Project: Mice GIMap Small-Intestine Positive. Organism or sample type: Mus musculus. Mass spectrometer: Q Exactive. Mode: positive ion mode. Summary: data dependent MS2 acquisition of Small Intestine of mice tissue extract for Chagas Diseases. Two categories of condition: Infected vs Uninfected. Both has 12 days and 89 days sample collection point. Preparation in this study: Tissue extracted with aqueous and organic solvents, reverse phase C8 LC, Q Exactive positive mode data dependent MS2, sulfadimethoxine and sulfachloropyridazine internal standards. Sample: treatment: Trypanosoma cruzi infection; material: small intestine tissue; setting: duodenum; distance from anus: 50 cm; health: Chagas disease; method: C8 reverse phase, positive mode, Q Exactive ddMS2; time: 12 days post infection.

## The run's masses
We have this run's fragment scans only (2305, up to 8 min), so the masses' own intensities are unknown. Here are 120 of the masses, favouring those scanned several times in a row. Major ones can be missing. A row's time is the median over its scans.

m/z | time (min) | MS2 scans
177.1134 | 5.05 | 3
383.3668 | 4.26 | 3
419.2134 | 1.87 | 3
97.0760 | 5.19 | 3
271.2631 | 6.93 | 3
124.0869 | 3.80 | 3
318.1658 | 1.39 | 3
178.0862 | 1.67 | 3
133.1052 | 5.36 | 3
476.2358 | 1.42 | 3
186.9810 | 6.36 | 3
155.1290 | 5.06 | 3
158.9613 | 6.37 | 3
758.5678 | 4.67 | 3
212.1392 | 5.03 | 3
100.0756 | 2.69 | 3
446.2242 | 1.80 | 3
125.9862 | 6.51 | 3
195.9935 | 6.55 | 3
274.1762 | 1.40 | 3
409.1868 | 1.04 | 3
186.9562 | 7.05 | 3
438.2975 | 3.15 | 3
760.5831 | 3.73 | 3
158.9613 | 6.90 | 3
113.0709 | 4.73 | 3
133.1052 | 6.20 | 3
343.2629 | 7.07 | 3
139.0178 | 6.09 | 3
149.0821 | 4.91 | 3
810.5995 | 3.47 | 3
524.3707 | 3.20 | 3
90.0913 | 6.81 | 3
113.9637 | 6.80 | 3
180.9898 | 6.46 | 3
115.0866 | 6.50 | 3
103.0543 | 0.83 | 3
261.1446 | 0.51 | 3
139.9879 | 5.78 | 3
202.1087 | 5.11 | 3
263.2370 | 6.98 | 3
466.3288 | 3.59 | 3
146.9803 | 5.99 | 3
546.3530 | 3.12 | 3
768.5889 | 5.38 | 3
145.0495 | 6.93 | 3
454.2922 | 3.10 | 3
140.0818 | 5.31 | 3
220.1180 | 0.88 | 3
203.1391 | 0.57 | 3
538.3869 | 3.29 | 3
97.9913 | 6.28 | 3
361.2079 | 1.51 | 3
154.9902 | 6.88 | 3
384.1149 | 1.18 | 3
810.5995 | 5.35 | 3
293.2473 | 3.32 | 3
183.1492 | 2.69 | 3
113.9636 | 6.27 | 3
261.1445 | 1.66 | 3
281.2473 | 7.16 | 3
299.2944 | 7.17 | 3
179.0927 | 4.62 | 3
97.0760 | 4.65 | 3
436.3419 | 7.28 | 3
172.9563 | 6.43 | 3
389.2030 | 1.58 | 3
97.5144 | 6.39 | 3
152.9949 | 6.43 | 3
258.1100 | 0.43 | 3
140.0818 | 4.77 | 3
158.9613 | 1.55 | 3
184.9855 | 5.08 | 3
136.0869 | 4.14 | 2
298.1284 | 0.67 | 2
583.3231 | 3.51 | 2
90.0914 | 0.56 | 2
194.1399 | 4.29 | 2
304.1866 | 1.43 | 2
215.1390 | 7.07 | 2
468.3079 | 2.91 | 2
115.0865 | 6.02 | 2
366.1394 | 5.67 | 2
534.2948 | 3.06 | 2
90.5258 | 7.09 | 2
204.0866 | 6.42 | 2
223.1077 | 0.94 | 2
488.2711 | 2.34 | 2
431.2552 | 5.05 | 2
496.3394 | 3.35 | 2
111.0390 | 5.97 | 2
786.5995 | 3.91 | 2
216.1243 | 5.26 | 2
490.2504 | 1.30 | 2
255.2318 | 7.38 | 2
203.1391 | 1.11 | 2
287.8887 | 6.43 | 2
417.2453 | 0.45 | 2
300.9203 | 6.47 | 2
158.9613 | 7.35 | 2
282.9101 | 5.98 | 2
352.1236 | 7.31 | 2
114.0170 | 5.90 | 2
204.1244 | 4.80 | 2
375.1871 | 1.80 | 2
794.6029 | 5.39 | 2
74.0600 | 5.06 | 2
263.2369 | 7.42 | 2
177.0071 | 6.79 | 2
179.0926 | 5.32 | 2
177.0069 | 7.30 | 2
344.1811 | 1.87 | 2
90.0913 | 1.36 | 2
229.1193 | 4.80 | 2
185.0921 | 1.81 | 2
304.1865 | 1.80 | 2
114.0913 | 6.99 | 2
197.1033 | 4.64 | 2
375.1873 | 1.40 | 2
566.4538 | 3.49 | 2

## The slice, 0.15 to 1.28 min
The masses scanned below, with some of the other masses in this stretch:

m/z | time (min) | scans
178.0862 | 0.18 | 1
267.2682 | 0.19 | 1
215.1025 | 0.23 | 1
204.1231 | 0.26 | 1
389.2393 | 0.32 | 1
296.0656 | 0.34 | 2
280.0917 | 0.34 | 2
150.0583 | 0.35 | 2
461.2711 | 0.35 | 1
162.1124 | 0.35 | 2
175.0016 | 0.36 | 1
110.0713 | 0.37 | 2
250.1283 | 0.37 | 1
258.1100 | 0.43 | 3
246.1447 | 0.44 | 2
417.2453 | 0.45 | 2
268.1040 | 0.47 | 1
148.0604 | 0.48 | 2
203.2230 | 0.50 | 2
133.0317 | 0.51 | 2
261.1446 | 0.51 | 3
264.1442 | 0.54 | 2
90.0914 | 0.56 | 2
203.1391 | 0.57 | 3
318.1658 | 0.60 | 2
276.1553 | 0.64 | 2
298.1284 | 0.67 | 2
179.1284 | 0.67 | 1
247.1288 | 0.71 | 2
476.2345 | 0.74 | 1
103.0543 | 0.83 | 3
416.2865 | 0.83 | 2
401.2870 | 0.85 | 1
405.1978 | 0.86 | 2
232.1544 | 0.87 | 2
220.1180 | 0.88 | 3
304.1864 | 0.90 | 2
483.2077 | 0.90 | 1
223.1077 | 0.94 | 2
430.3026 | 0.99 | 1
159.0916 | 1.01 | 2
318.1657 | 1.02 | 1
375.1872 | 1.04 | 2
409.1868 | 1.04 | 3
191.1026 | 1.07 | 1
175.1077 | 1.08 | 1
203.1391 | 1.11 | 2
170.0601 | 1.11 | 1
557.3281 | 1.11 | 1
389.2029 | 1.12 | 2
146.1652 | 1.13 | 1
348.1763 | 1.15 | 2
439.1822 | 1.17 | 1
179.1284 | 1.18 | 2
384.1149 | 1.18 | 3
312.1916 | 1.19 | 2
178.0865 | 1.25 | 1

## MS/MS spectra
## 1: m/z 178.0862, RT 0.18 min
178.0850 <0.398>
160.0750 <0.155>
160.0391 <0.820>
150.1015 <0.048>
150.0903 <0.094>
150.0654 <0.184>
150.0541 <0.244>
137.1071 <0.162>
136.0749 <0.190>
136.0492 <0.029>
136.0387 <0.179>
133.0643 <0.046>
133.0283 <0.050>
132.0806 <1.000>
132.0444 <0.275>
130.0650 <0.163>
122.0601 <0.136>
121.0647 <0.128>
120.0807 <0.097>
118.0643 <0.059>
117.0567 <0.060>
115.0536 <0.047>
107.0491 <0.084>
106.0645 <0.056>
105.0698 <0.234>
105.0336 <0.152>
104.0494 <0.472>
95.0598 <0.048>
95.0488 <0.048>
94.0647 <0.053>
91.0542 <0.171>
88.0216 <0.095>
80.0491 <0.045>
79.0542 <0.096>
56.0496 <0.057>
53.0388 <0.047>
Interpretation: Composition C10H12NO2+; not identified further. Confidence 0.98.
Assigned peaks:
- m/z 53.0388 C4H5+
- m/z 56.0496 C3H6N+
- m/z 79.0542 C6H7+
- m/z 80.0491 C5H6N+
- m/z 91.0542 C7H7+
- m/z 94.0647 C6H8N+
- m/z 95.0488 C6H7O+
- m/z 104.0494 C7H6N+
- m/z 105.0336 C7H5O+
- m/z 105.0698 C8H9+
- m/z 106.0645 C7H8N+
- m/z 107.0491 C7H7O+
- m/z 115.0536 C9H7+
- m/z 118.0643 C8H8N+
- m/z 120.0807 C8H10N+
- m/z 121.0647 C8H9O+
- m/z 122.0601 C7H8NO+
- m/z 130.0650 C9H8N+
- m/z 132.0444 C8H6NO+
- m/z 132.0806 C9H10N+
- m/z 133.0283 C8H5O2+
- m/z 133.0643 C9H9O+
- m/z 136.0387 C7H6NO2+
- m/z 136.0749 C8H10NO+
- m/z 150.0541 C8H8NO2+
- m/z 150.0903 C9H12NO+
- m/z 160.0750 C10H10NO+
- m/z 178.0850 C10H12NO2+ precursor

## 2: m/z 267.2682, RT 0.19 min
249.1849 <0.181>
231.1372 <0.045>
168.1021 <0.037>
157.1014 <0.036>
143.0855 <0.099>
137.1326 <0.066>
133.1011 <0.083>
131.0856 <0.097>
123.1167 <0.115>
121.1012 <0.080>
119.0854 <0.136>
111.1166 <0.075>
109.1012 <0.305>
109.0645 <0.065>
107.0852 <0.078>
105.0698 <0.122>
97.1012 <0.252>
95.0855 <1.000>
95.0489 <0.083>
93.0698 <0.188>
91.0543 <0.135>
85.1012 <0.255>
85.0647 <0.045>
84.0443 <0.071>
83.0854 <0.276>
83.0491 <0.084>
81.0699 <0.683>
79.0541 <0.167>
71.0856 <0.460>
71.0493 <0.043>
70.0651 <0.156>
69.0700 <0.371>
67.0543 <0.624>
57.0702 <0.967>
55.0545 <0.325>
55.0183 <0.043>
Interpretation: Putatively stearic acid (C18H36O2, [M+H-H2O]+): CCCCCCCCCCCCCCCCCC(=O)O In shorthand, FA 18:0. The spectrum does not place double bonds or branches.
Assigned peaks:
- m/z 55.0545 C4H7+
- m/z 57.0702 C4H9+
- m/z 67.0543 C5H7+
- m/z 69.0700 C5H9+
- m/z 71.0493 C4H7O+
- m/z 71.0856 C5H11+
- m/z 79.0541 C6H7+
- m/z 81.0699 C6H9+
- m/z 83.0854 C6H11+
- m/z 85.0647 C5H9O+
- m/z 85.1012 C6H13+
- m/z 93.0698 C7H9+
- m/z 95.0855 C7H11+
- m/z 97.1012 C7H13+
- m/z 109.1012 C8H13+
- m/z 111.1166 C8H15+
- m/z 123.1167 C9H15+
- m/z 137.1326 C10H17+

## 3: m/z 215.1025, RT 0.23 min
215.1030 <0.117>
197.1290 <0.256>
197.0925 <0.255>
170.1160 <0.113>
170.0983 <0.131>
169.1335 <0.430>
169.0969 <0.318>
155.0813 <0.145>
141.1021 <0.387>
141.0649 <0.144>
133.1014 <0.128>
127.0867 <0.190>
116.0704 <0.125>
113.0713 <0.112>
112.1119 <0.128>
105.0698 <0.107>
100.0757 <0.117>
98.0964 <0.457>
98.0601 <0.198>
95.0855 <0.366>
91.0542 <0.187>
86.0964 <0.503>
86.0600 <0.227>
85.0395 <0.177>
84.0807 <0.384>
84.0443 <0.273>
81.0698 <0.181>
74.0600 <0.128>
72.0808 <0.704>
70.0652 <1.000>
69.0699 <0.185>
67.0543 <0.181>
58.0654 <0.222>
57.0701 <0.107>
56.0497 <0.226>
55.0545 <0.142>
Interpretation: Ion C9H15N2O4+, likely [M+H]+ of C9H14N2O4; structure open. Confidence 0.94.
Assigned peaks:
- m/z 55.0545 C4H7+
- m/z 56.0497 C3H6N+
- m/z 57.0701 C4H9+
- m/z 58.0654 C3H8N+
- m/z 67.0543 C5H7+
- m/z 69.0699 C5H9+
- m/z 70.0652 C4H8N+
- m/z 72.0808 C4H10N+
- m/z 74.0600 C3H8NO+
- m/z 81.0698 C6H9+
- m/z 84.0443 C4H6NO+
- m/z 84.0807 C5H10N+
- m/z 85.0395 C3H5N2O+
- m/z 86.0600 C4H8NO+
- m/z 86.0964 C5H12N+
- m/z 91.0542 C7H7+
- m/z 95.0855 C7H11+
- m/z 98.0601 C5H8NO+
- m/z 98.0964 C6H12N+
- m/z 100.0757 C5H10NO+
- m/z 105.0698 C8H9+
- m/z 112.1119 C7H14N+
- m/z 113.0713 C5H9N2O+
- m/z 116.0704 C5H10NO2+
- m/z 127.0867 C6H11N2O+
- m/z 141.0649 C6H9N2O2+
- m/z 141.1021 C7H13N2O+
- m/z 155.0813 C7H11N2O2+
- m/z 169.0969 C8H13N2O2+
- m/z 197.0925 C9H13N2O3+
- m/z 215.1030 C9H15N2O4+ precursor

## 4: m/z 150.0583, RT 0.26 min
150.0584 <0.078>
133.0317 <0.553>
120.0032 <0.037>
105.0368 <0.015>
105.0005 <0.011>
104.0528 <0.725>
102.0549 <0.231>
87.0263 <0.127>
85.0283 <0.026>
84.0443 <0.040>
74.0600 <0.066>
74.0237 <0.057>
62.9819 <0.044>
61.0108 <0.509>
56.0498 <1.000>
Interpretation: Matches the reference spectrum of Methionine. Formula C5H11NO2S, ion [M+H]+, structure CSCCC(N)C(=O)O.
Assigned peaks:
- m/z 56.0498 C3H6N+
- m/z 61.0108 C2H5S+
- m/z 74.0237 C2H4NO2+
- m/z 74.0600 C3H8NO+
- m/z 84.0443 C4H6NO+
- m/z 85.0283 C4H5O2+
- m/z 87.0263 C4H7S+
- m/z 102.0549 C4H8NO2+
- m/z 104.0528 C4H10NS+
- m/z 105.0368 C4H9OS+
- m/z 133.0317 C5H9O2S+
- m/z 150.0584 C5H12NO2S+ precursor

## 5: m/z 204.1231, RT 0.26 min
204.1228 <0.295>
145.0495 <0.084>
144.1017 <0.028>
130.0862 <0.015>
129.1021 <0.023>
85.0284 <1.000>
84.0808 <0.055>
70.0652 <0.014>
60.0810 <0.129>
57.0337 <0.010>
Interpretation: Neutral formula C9H17NO4 ([M+H]+); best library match Acetylcarnitine, SMILES CC(=O)OC(CC(=O)[O-])C[N+](C)(C)C.
Assigned peaks:
- m/z 57.0337 C3H5O+
- m/z 60.0810 C3H10N+ protonated trimethylamine
- m/z 84.0808 C5H10N+
- m/z 85.0284 C4H5O2+ acylcarnitine marker
- m/z 144.1017 C7H14NO2+
- m/z 145.0495 C6H9O4+
- m/z 204.1228 C9H18NO4+ precursor

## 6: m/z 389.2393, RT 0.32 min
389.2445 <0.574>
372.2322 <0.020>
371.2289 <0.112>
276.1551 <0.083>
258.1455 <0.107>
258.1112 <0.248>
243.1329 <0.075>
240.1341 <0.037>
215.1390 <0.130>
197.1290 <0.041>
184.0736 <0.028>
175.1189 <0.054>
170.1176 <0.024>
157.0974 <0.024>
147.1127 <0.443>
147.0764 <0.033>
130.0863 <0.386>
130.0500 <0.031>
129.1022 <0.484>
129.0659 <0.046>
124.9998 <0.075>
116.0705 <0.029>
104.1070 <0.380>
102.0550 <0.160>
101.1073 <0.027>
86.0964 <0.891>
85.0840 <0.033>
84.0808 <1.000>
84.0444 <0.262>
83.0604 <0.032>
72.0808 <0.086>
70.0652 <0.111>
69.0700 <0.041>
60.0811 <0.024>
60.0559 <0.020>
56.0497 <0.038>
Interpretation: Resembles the [M+H]+ spectrum of isoleucyl-lysine (CCC(C)C(N)C(=O)NC(CCCCN)C(=O)O, m/z 260.1969); the precursor differs by +C5H7NO3. (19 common, 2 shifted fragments) So [M+H]+ of C17H32N4O6. The link is tentative.
Assigned peaks:
- m/z 56.0497 C3H6N+
- m/z 69.0700 C5H9+
- m/z 70.0652 C4H8N+
- m/z 72.0808 C4H10N+
- m/z 84.0444 C4H6NO+
- m/z 84.0808 C5H10N+
- m/z 86.0964 C5H12N+
- m/z 101.1073 C5H13N2+
- m/z 102.0550 C4H8NO2+
- m/z 129.0659 C5H9N2O2+
- m/z 129.1022 C6H13N2O+
- m/z 130.0500 C5H8NO3+
- m/z 130.0863 C6H12NO2+
- m/z 147.1127 C6H15N2O2+
- m/z 175.1189 C6H15N4O2+
- m/z 197.1290 C10H17N2O2+
- m/z 215.1390 C10H19N2O3+
- m/z 243.1329 C11H19N2O4+
- m/z 258.1455 C11H20N3O4+
- m/z 276.1551 C11H22N3O5+
- m/z 371.2289 C17H31N4O5+

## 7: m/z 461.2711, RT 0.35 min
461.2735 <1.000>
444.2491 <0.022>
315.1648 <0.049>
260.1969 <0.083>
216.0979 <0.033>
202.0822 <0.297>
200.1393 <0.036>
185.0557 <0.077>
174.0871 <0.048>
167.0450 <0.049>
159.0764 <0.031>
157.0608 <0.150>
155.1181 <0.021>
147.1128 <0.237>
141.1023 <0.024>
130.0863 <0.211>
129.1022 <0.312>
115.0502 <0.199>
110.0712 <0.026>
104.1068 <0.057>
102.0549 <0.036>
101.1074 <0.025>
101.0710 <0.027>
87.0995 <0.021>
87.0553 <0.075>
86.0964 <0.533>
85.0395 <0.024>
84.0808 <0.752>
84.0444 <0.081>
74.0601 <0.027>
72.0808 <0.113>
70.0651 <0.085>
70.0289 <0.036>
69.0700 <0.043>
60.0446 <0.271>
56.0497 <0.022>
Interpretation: Ion C19H37N6O7+, likely [M+H]+ of C19H36N6O7; structure open. Confidence 0.94. Class: Polypeptides.
Assigned peaks:
- m/z 60.0446 C2H6NO+
- m/z 69.0700 C5H9+
- m/z 70.0289 C3H4NO+
- m/z 70.0651 C4H8N+
- m/z 72.0808 C4H10N+
- m/z 84.0444 C4H6NO+
- m/z 84.0808 C5H10N+
- m/z 86.0964 C5H12N+
- m/z 87.0553 C3H7N2O+
- m/z 102.0549 C4H8NO2+
- m/z 104.1068 C5H14NO+
- m/z 115.0502 C4H7N2O2+
- m/z 129.1022 C6H13N2O+
- m/z 130.0863 C6H12NO2+
- m/z 147.1128 C6H15N2O2+
- m/z 157.0608 C6H9N2O3+
- m/z 159.0764 C6H11N2O3+
- m/z 167.0450 C7H7N2O3+
- m/z 174.0871 C6H12N3O3+
- m/z 185.0557 C7H9N2O4+
- m/z 200.1393 C9H18N3O2+
- m/z 202.0822 C7H12N3O4+
- m/z 216.0979 C8H14N3O4+
- m/z 260.1969 C12H26N3O3+
- m/z 461.2735 C19H37N6O7+ precursor

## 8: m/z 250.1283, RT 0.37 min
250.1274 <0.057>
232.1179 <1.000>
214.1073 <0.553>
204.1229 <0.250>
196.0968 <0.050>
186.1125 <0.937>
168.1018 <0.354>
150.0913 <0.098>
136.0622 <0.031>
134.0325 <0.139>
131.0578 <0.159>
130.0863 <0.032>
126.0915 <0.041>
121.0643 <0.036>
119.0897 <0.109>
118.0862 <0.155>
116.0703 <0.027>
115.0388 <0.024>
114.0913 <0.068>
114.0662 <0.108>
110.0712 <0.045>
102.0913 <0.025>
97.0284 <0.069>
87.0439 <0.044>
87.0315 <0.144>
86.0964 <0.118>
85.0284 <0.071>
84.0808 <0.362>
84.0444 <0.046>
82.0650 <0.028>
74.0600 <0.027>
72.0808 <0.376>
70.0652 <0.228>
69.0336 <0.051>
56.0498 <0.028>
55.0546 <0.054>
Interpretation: Ion C10H20NO6+, likely [M+H]+ of C10H19NO6; structure open. Confidence 0.97.
Assigned peaks:
- m/z 55.0546 C4H7+
- m/z 69.0336 C4H5O+
- m/z 70.0652 C4H8N+
- m/z 72.0808 C4H10N+
- m/z 84.0444 C4H6NO+
- m/z 84.0808 C5H10N+
- m/z 85.0284 C4H5O2+
- m/z 86.0964 C5H12N+
- m/z 87.0439 C4H7O2+
- m/z 97.0284 C5H5O2+
- m/z 114.0913 C6H12NO+
- m/z 118.0862 C5H12NO2+
- m/z 126.0915 C7H12NO+
- m/z 150.0913 C9H12NO+
- m/z 168.1018 C9H14NO2+
- m/z 186.1125 C9H16NO3+
- m/z 196.0968 C10H14NO3+
- m/z 204.1229 C9H18NO4+
- m/z 214.1073 C10H16NO4+
- m/z 232.1179 C10H18NO5+
- m/z 250.1274 C10H20NO6+ precursor
Candidates for C10H19NO6 [M+H]+, with the chance of each:
- CC(C)C(NCC1(O)OCC(O)C1O)C(=O)O (in silico), p=0.14
- CC(C)C(NCC(=O)C(O)C(O)CO)C(=O)O, p=0.13
- O=C(O)CCCCNCC1(O)OCC(O)C1O, p=0.04
- other, p=0.69

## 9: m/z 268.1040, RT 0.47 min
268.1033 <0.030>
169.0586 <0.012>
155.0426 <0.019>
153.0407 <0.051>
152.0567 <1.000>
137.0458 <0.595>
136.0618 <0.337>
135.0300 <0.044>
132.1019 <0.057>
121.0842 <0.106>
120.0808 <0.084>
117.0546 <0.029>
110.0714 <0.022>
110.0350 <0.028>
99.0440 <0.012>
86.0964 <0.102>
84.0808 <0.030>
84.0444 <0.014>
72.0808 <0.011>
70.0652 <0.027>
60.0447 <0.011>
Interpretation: Ion C10H14N5O4+, likely [M+H]+ of C10H13N5O4; structure open. Confidence 0.98.
Assigned peaks:
- m/z 120.0808 C8H10N+
- m/z 135.0300 C5H3N4O+
- m/z 136.0618 C5H6N5+
- m/z 137.0458 C5H5N4O+
- m/z 152.0567 C5H6N5O+
- m/z 153.0407 C5H5N4O2+
- m/z 268.1033 C10H14N5O4+ precursor
Candidates for C10H13N5O4 [M+H]+, with the chance of each:
- 2'-Deoxyguanosine, N=c1nc(O)c2ncn(C3CC(O)C(CO)O3)c2[nH]1, p=0.14
- other, p=0.86

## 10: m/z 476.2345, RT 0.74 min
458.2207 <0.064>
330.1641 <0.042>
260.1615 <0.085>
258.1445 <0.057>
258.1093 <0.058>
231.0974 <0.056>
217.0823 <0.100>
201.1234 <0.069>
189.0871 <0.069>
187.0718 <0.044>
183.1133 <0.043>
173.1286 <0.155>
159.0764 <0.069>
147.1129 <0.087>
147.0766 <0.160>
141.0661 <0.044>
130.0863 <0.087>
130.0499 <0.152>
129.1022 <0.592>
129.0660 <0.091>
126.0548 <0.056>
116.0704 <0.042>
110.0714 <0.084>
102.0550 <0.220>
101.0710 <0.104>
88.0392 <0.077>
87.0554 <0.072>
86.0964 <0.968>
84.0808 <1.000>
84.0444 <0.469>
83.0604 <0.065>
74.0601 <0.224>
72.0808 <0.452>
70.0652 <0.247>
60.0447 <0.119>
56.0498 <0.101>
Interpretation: Ion C19H34N5O9+, likely [M+H]+ of C19H33N5O9; structure open. Confidence 0.88.
Assigned peaks:
- m/z 56.0498 C3H6N+
- m/z 60.0447 C2H6NO+
- m/z 70.0652 C4H8N+
- m/z 72.0808 C4H10N+
- m/z 74.0601 C3H8NO+
- m/z 83.0604 C4H7N2+
- m/z 84.0444 C4H6NO+
- m/z 84.0808 C5H10N+
- m/z 86.0964 C5H12N+
- m/z 87.0554 C3H7N2O+
- m/z 88.0392 C3H6NO2+
- m/z 101.0710 C4H9N2O+
- m/z 102.0550 C4H8NO2+
- m/z 110.0714 C5H8N3+
- m/z 116.0704 C5H10NO2+
- m/z 126.0548 C6H8NO2+
- m/z 129.0660 C5H9N2O2+
- m/z 129.1022 C6H13N2O+
- m/z 130.0499 C5H8NO3+
- m/z 130.0863 C6H12NO2+
- m/z 141.0661 C6H9N2O2+
- m/z 147.0766 C5H11N2O3+
- m/z 147.1129 C6H15N2O2+
- m/z 159.0764 C6H11N2O3+
- m/z 173.1286 C8H17N2O2+
- m/z 183.1133 C9H15N2O2+
- m/z 187.0718 C7H11N2O4+
- m/z 189.0871 C7H13N2O4+
- m/z 201.1234 C9H17N2O3+
- m/z 217.0823 C8H13N2O5+
- m/z 231.0974 C9H15N2O5+
- m/z 258.1093 C10H16N3O5+
- m/z 258.1445 C11H20N3O4+

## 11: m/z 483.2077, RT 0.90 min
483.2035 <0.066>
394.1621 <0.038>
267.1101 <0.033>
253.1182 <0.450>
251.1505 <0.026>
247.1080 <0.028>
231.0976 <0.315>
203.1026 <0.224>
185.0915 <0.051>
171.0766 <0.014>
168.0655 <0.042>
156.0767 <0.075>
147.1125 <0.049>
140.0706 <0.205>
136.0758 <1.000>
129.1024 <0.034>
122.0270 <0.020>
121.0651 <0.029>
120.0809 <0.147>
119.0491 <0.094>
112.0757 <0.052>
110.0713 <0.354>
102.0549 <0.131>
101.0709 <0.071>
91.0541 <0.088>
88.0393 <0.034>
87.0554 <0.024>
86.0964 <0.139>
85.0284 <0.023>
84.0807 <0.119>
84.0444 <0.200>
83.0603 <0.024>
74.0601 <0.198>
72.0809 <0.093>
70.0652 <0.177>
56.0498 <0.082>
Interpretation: Tentative formulas, best first: C21H31N4O9+ 0.51. If right, neutral C21H30N4O9, [M+H]+. Assuming C21H31N4O9+: assigned ions: 253.1182 C12H17N2O4+, 231.0976 C9H15N2O5+, 203.1026 C8H15N2O4+, 185.0915 C8H13N2O3+, 168.0655 C8H10NO3+, 156.0767 C6H10N3O2+, 147.1125 C6H15N2O2+, 140.0706 C7H10NO2+, 136.0758 C8H10NO+, 120.0809 C8H10N+, 119.0491 C8H7O+, 110.0713 C5H8N3+, 102.0549 C4H8NO2+, 101.0709 C4H9N2O+, 91.0541 C7H7+, 86.0964 C5H12N+, 84.0807 C5H10N+, 84.0444 C4H6NO+, 74.0601 C3H8NO+, 72.0809 C4H10N+, 70.0652 C4H8N+, 56.0498 C3H6N+. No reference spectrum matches.

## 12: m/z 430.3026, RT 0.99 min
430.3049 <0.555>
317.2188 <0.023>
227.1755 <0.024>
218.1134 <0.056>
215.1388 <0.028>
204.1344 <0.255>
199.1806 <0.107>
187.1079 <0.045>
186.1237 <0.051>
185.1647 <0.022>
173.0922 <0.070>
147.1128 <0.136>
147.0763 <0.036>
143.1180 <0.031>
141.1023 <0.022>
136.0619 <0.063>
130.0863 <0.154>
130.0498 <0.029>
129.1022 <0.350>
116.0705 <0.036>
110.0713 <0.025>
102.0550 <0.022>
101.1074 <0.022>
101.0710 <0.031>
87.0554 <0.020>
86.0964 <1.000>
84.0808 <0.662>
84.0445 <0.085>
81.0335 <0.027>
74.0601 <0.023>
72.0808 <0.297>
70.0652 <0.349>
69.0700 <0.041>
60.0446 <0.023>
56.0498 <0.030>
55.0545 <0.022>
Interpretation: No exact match. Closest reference: isoleucylisoleucyllysine, CCC(C)C(N)C(=O)NC(C(=O)NC(CCCCN)C(=O)O)C(C)CC ([M+H]+ 373.2809), shifted by +57.0215 (+C2H3NO). (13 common, 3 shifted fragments) That gives C20H39N5O5 ([M+H]+). The formula is firmer than the structure.
Assigned peaks:
- m/z 70.0652 C4H8N+
- m/z 72.0808 C4H10N+
- m/z 74.0601 C3H8NO+
- m/z 84.0445 C4H6NO+
- m/z 84.0808 C5H10N+
- m/z 86.0964 C5H12N+
- m/z 101.1074 C5H13N2+
- m/z 102.0550 C4H8NO2+
- m/z 110.0713 C5H8N3+
- m/z 116.0705 C5H10NO2+
- m/z 129.1022 C6H13N2O+
- m/z 130.0498 C5H8NO3+
- m/z 130.0863 C6H12NO2+
- m/z 136.0619 C5H6N5+
- m/z 141.1023 C7H13N2O+
- m/z 143.1180 C7H15N2O+
- m/z 147.1128 C6H15N2O2+
- m/z 173.0922 C7H13N2O3+
- m/z 186.1237 C8H16N3O2+
- m/z 187.1079 C8H15N2O3+
- m/z 199.1806 C11H23N2O+
- m/z 204.1344 C8H18N3O3+
- m/z 227.1755 C12H23N2O2+
- m/z 317.2188 C14H29N4O4+
- m/z 430.3049 C20H40N5O5+ precursor

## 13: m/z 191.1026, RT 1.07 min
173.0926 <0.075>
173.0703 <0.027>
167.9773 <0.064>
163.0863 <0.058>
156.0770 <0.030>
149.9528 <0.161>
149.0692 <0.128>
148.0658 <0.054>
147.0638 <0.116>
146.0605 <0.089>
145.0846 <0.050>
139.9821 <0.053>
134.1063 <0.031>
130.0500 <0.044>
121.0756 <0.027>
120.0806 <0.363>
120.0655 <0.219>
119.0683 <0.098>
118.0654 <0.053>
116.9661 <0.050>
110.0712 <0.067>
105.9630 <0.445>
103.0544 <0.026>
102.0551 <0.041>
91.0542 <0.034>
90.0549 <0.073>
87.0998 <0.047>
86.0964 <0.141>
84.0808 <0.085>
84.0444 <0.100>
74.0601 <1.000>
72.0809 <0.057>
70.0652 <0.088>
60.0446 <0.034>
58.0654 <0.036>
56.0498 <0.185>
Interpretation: Ion C7H15N2O4+, likely [M+H]+ of C7H14N2O4; structure open. Confidence 0.97.
Assigned peaks:
- m/z 56.0498 C3H6N+
- m/z 70.0652 C4H8N+
- m/z 72.0809 C4H10N+
- m/z 74.0601 C3H8NO+
- m/z 84.0444 C4H6NO+
- m/z 84.0808 C5H10N+
- m/z 86.0964 C5H12N+
- m/z 90.0549 C3H8NO2+
- m/z 102.0551 C4H8NO2+
- m/z 120.0655 C4H10NO3+
- m/z 130.0500 C5H8NO3+
- m/z 173.0926 C7H13N2O3+
Candidates for C7H14N2O4 [M+H]+, with the chance of each:
- alanyl-threonine, CC(N)C(=O)NC(C(=O)O)C(C)O, p=0.46
- H-thr-ala-oh, CC(NC(=O)C(N)C(C)O)C(=O)O, p=0.03
- other, p=0.51

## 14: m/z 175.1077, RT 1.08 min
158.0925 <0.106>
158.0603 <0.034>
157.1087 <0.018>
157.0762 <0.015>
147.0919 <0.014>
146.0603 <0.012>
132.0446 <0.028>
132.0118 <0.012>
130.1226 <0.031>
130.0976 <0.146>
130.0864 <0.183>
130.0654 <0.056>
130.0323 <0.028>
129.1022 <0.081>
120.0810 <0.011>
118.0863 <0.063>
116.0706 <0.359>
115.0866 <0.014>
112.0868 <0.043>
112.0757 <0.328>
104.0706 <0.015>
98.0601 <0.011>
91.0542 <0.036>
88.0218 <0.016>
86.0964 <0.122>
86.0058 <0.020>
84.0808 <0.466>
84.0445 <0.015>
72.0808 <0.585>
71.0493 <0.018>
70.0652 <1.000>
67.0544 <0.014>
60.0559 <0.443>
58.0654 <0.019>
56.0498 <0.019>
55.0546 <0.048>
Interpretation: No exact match. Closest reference: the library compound, CCNCC(=O)NC(C(=O)O)C(C)C ([M+H]+ 203.1390), shifted by -28.0313 (-C2H4). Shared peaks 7, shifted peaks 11. Formula C7H14N2O3, [M+H]+. Treat the relationship as a lead only.
Assigned peaks:
- m/z 56.0498 C3H6N+
- m/z 58.0654 C3H8N+
- m/z 70.0652 C4H8N+
- m/z 72.0808 C4H10N+
- m/z 84.0808 C5H10N+
- m/z 86.0964 C5H12N+
- m/z 98.0601 C5H8NO+
- m/z 112.0757 C6H10NO+
- m/z 115.0866 C5H11N2O+
- m/z 116.0706 C5H10NO2+
- m/z 129.1022 C6H13N2O+
- m/z 130.0864 C6H12NO2+

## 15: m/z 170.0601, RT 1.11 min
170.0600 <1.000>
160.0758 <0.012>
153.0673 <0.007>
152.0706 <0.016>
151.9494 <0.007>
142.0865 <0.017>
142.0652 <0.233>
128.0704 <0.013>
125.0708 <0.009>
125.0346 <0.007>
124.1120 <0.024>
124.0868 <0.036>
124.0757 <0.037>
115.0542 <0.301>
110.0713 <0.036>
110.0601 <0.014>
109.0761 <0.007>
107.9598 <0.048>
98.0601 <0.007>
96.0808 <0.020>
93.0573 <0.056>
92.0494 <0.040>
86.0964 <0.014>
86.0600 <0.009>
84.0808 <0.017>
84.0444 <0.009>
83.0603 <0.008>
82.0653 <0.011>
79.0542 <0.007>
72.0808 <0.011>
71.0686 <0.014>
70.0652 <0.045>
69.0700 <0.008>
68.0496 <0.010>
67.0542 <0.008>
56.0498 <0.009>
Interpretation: Composition C11H8NO+; not identified further. Confidence 1.00.
Assigned peaks:
- m/z 115.0542 C9H7+
- m/z 142.0652 C10H8N+
- m/z 170.0600 C11H8NO+ precursor

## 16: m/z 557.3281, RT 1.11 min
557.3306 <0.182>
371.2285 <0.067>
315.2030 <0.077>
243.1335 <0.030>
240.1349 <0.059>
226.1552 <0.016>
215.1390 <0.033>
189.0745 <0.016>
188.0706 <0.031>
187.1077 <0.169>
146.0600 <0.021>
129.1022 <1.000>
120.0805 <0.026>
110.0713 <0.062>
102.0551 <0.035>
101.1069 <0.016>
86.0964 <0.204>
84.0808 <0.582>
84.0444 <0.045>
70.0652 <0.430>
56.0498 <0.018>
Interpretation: Ion C25H45N6O8+, likely [M+H]+ of C25H44N6O8; structure open. Confidence 0.96. Class: Polypeptides.
Assigned peaks:
- m/z 70.0652 C4H8N+
- m/z 84.0444 C4H6NO+
- m/z 84.0808 C5H10N+
- m/z 86.0964 C5H12N+
- m/z 110.0713 C5H8N3+
- m/z 129.1022 C6H13N2O+
- m/z 187.1077 C8H15N2O3+
- m/z 240.1349 C11H18N3O3+
- m/z 315.2030 C14H27N4O4+
- m/z 371.2285 C17H31N4O5+
- m/z 557.3306 C25H45N6O8+ precursor

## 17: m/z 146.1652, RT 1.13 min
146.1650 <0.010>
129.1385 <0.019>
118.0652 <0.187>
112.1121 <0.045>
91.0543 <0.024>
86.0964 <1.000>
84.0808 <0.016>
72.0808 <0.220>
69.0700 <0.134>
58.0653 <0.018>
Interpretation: Ion C7H20N3+, likely [M+H]+ of C7H19N3; structure open. Confidence 1.00.
Assigned peaks:
- m/z 69.0700 C5H9+
- m/z 72.0808 C4H10N+
- m/z 86.0964 C5H12N+
- m/z 146.1650 C7H20N3+ precursor

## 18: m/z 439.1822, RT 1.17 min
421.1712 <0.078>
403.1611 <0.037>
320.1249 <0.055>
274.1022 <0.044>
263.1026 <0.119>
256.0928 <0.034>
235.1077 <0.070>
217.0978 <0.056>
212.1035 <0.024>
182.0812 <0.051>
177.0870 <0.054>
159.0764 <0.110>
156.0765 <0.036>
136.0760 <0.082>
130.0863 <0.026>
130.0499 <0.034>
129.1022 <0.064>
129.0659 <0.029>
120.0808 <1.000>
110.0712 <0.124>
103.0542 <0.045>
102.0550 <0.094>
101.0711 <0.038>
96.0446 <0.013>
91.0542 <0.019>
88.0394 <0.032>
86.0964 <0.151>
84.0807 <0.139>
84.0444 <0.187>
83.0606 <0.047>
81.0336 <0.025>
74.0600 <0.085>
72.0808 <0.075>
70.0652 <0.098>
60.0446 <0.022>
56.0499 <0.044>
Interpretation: Ion C19H27N4O8+, likely [M+H]+ of C19H26N4O8; structure open. Confidence 0.98.
Assigned peaks:
- m/z 56.0499 C3H6N+
- m/z 70.0652 C4H8N+
- m/z 72.0808 C4H10N+
- m/z 74.0600 C3H8NO+
- m/z 83.0606 C4H7N2+
- m/z 84.0444 C4H6NO+
- m/z 84.0807 C5H10N+
- m/z 86.0964 C5H12N+
- m/z 102.0550 C4H8NO2+
- m/z 103.0542 C8H7+
- m/z 110.0712 C5H8N3+
- m/z 120.0808 C8H10N+
- m/z 129.1022 C6H13N2O+
- m/z 136.0760 C8H10NO+
- m/z 159.0764 C6H11N2O3+
- m/z 177.0870 C6H13N2O4+
- m/z 182.0812 C9H12NO3+
- m/z 217.0978 C12H13N2O2+
- m/z 235.1077 C12H15N2O3+
- m/z 263.1026 C13H15N2O4+
- m/z 320.1249 C15H18N3O5+
- m/z 421.1712 C19H25N4O7+
Candidates for C19H26N4O8 [M+H]+, with the chance of each:
- CC(O)C(NC(=O)CNC(=O)C(CC(=O)O)NC(=O)C(N)Cc1ccccc1)C(=O)O (in silico), p=0.11
- other, p=0.89

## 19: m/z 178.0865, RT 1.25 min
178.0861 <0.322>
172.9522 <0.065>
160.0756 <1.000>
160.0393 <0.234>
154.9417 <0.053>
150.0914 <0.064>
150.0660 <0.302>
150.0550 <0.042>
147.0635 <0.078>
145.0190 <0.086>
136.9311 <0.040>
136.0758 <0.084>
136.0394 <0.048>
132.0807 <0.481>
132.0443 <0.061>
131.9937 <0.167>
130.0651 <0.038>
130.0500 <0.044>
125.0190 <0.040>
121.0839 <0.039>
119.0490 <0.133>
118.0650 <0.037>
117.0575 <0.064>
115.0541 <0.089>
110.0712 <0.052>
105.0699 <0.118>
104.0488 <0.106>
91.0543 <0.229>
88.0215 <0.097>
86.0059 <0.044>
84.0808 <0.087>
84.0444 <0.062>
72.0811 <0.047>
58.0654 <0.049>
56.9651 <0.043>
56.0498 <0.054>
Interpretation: [M+H]+ of C10H11NO2, probably 5-Hydroxytryptophol, OCCc1c[nH]c2ccc(O)cc12. Confidence 0.83.
Assigned peaks:
- m/z 56.0498 C3H6N+
- m/z 58.0654 C3H8N+
- m/z 84.0444 C4H6NO+
- m/z 91.0543 C7H7+
- m/z 104.0488 C7H6N+
- m/z 105.0699 C8H9+
- m/z 115.0541 C9H7+
- m/z 119.0490 C8H7O+
- m/z 132.0443 C8H6NO+
- m/z 132.0807 C9H10N+
- m/z 136.0394 C7H6NO2+
- m/z 136.0758 C8H10NO+
- m/z 150.0550 C8H8NO2+
- m/z 150.0914 C9H12NO+
- m/z 160.0756 C10H10NO+
- m/z 178.0861 C10H12NO2+ precursor
Candidates for C10H11NO2 [M+H]+, with the chance of each:
- 5-Hydroxytryptophol, OCCc1c[nH]c2ccc(O)cc12, p=0.83
- other, p=0.17

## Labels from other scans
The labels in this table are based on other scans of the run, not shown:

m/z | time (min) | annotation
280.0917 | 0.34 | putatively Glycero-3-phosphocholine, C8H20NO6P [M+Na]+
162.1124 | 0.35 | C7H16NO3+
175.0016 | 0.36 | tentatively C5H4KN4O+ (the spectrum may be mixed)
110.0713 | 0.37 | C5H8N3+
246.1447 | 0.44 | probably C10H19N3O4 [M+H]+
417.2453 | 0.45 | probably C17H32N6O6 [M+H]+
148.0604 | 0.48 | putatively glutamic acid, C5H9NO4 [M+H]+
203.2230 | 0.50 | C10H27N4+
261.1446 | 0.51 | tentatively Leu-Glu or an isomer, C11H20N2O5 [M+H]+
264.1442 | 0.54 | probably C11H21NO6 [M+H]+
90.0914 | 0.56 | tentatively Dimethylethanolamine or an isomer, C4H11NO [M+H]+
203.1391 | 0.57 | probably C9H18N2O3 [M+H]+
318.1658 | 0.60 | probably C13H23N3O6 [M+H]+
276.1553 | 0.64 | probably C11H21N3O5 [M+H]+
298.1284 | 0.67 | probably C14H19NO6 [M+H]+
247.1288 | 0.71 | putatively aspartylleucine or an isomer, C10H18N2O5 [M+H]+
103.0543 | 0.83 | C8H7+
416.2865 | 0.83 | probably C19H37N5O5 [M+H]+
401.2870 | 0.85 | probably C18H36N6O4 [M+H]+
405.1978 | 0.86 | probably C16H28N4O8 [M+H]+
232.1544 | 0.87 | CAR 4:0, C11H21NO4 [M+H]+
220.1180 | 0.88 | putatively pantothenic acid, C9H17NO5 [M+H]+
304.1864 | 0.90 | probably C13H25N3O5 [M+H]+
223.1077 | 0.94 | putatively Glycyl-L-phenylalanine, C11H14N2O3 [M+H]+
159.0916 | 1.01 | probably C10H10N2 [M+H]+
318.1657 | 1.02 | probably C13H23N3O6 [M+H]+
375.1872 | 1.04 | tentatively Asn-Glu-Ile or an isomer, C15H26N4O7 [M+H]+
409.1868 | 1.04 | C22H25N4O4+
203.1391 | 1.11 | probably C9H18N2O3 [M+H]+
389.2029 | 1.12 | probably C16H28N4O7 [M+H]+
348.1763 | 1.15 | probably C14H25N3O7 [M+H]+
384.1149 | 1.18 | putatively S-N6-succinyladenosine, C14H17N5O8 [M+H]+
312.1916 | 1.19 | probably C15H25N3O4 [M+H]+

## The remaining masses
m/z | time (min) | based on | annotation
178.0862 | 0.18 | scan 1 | C10H12NO2+
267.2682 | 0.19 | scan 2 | putatively stearic acid or an isomer, C18H36O2 [M+H-H2O]+
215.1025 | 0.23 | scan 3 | probably C9H14N2O4 [M+H]+
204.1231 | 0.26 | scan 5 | putatively Acetylcarnitine, C9H17NO4 [M+H]+
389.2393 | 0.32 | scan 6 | probably C17H32N4O6 [M+H]+
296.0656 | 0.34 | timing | probably [M+K]+ of the molecule that gives 280.0917 (putatively Glycero-3-phosphocholine)
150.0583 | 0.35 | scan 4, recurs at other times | putatively Methionine, C5H11NO2S [M+H]+ (perhaps background, or a peak's tail)
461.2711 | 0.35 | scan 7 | probably C19H36N6O7 [M+H]+
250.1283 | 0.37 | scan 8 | probably C10H19NO6 [M+H]+
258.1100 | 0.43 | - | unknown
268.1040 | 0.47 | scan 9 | probably C10H13N5O4 [M+H]+
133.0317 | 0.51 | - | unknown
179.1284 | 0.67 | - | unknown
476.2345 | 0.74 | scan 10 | probably C19H33N5O9 [M+H]+
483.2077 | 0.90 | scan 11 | unknown
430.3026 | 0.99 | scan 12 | probably C20H39N5O5 [M+H]+
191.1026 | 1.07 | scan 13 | probably C7H14N2O4 [M+H]+
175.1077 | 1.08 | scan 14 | probably C7H14N2O3 [M+H]+
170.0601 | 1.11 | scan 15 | C11H8NO+
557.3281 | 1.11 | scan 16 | probably C25H44N6O8 [M+H]+
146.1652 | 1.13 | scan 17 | probably C7H19N3 [M+H]+
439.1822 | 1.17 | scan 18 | probably C19H26N4O8 [M+H]+
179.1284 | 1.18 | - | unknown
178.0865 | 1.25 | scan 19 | likely 5-Hydroxytryptophol, C10H11NO2 [M+H]+

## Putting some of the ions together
- At 0.34 min, 2 masses probably come from one molecule, putatively Glycero-3-phosphocholine (C8H20NO6P): 280.0917 [M+Na]+ and 296.0656 [M+K]+.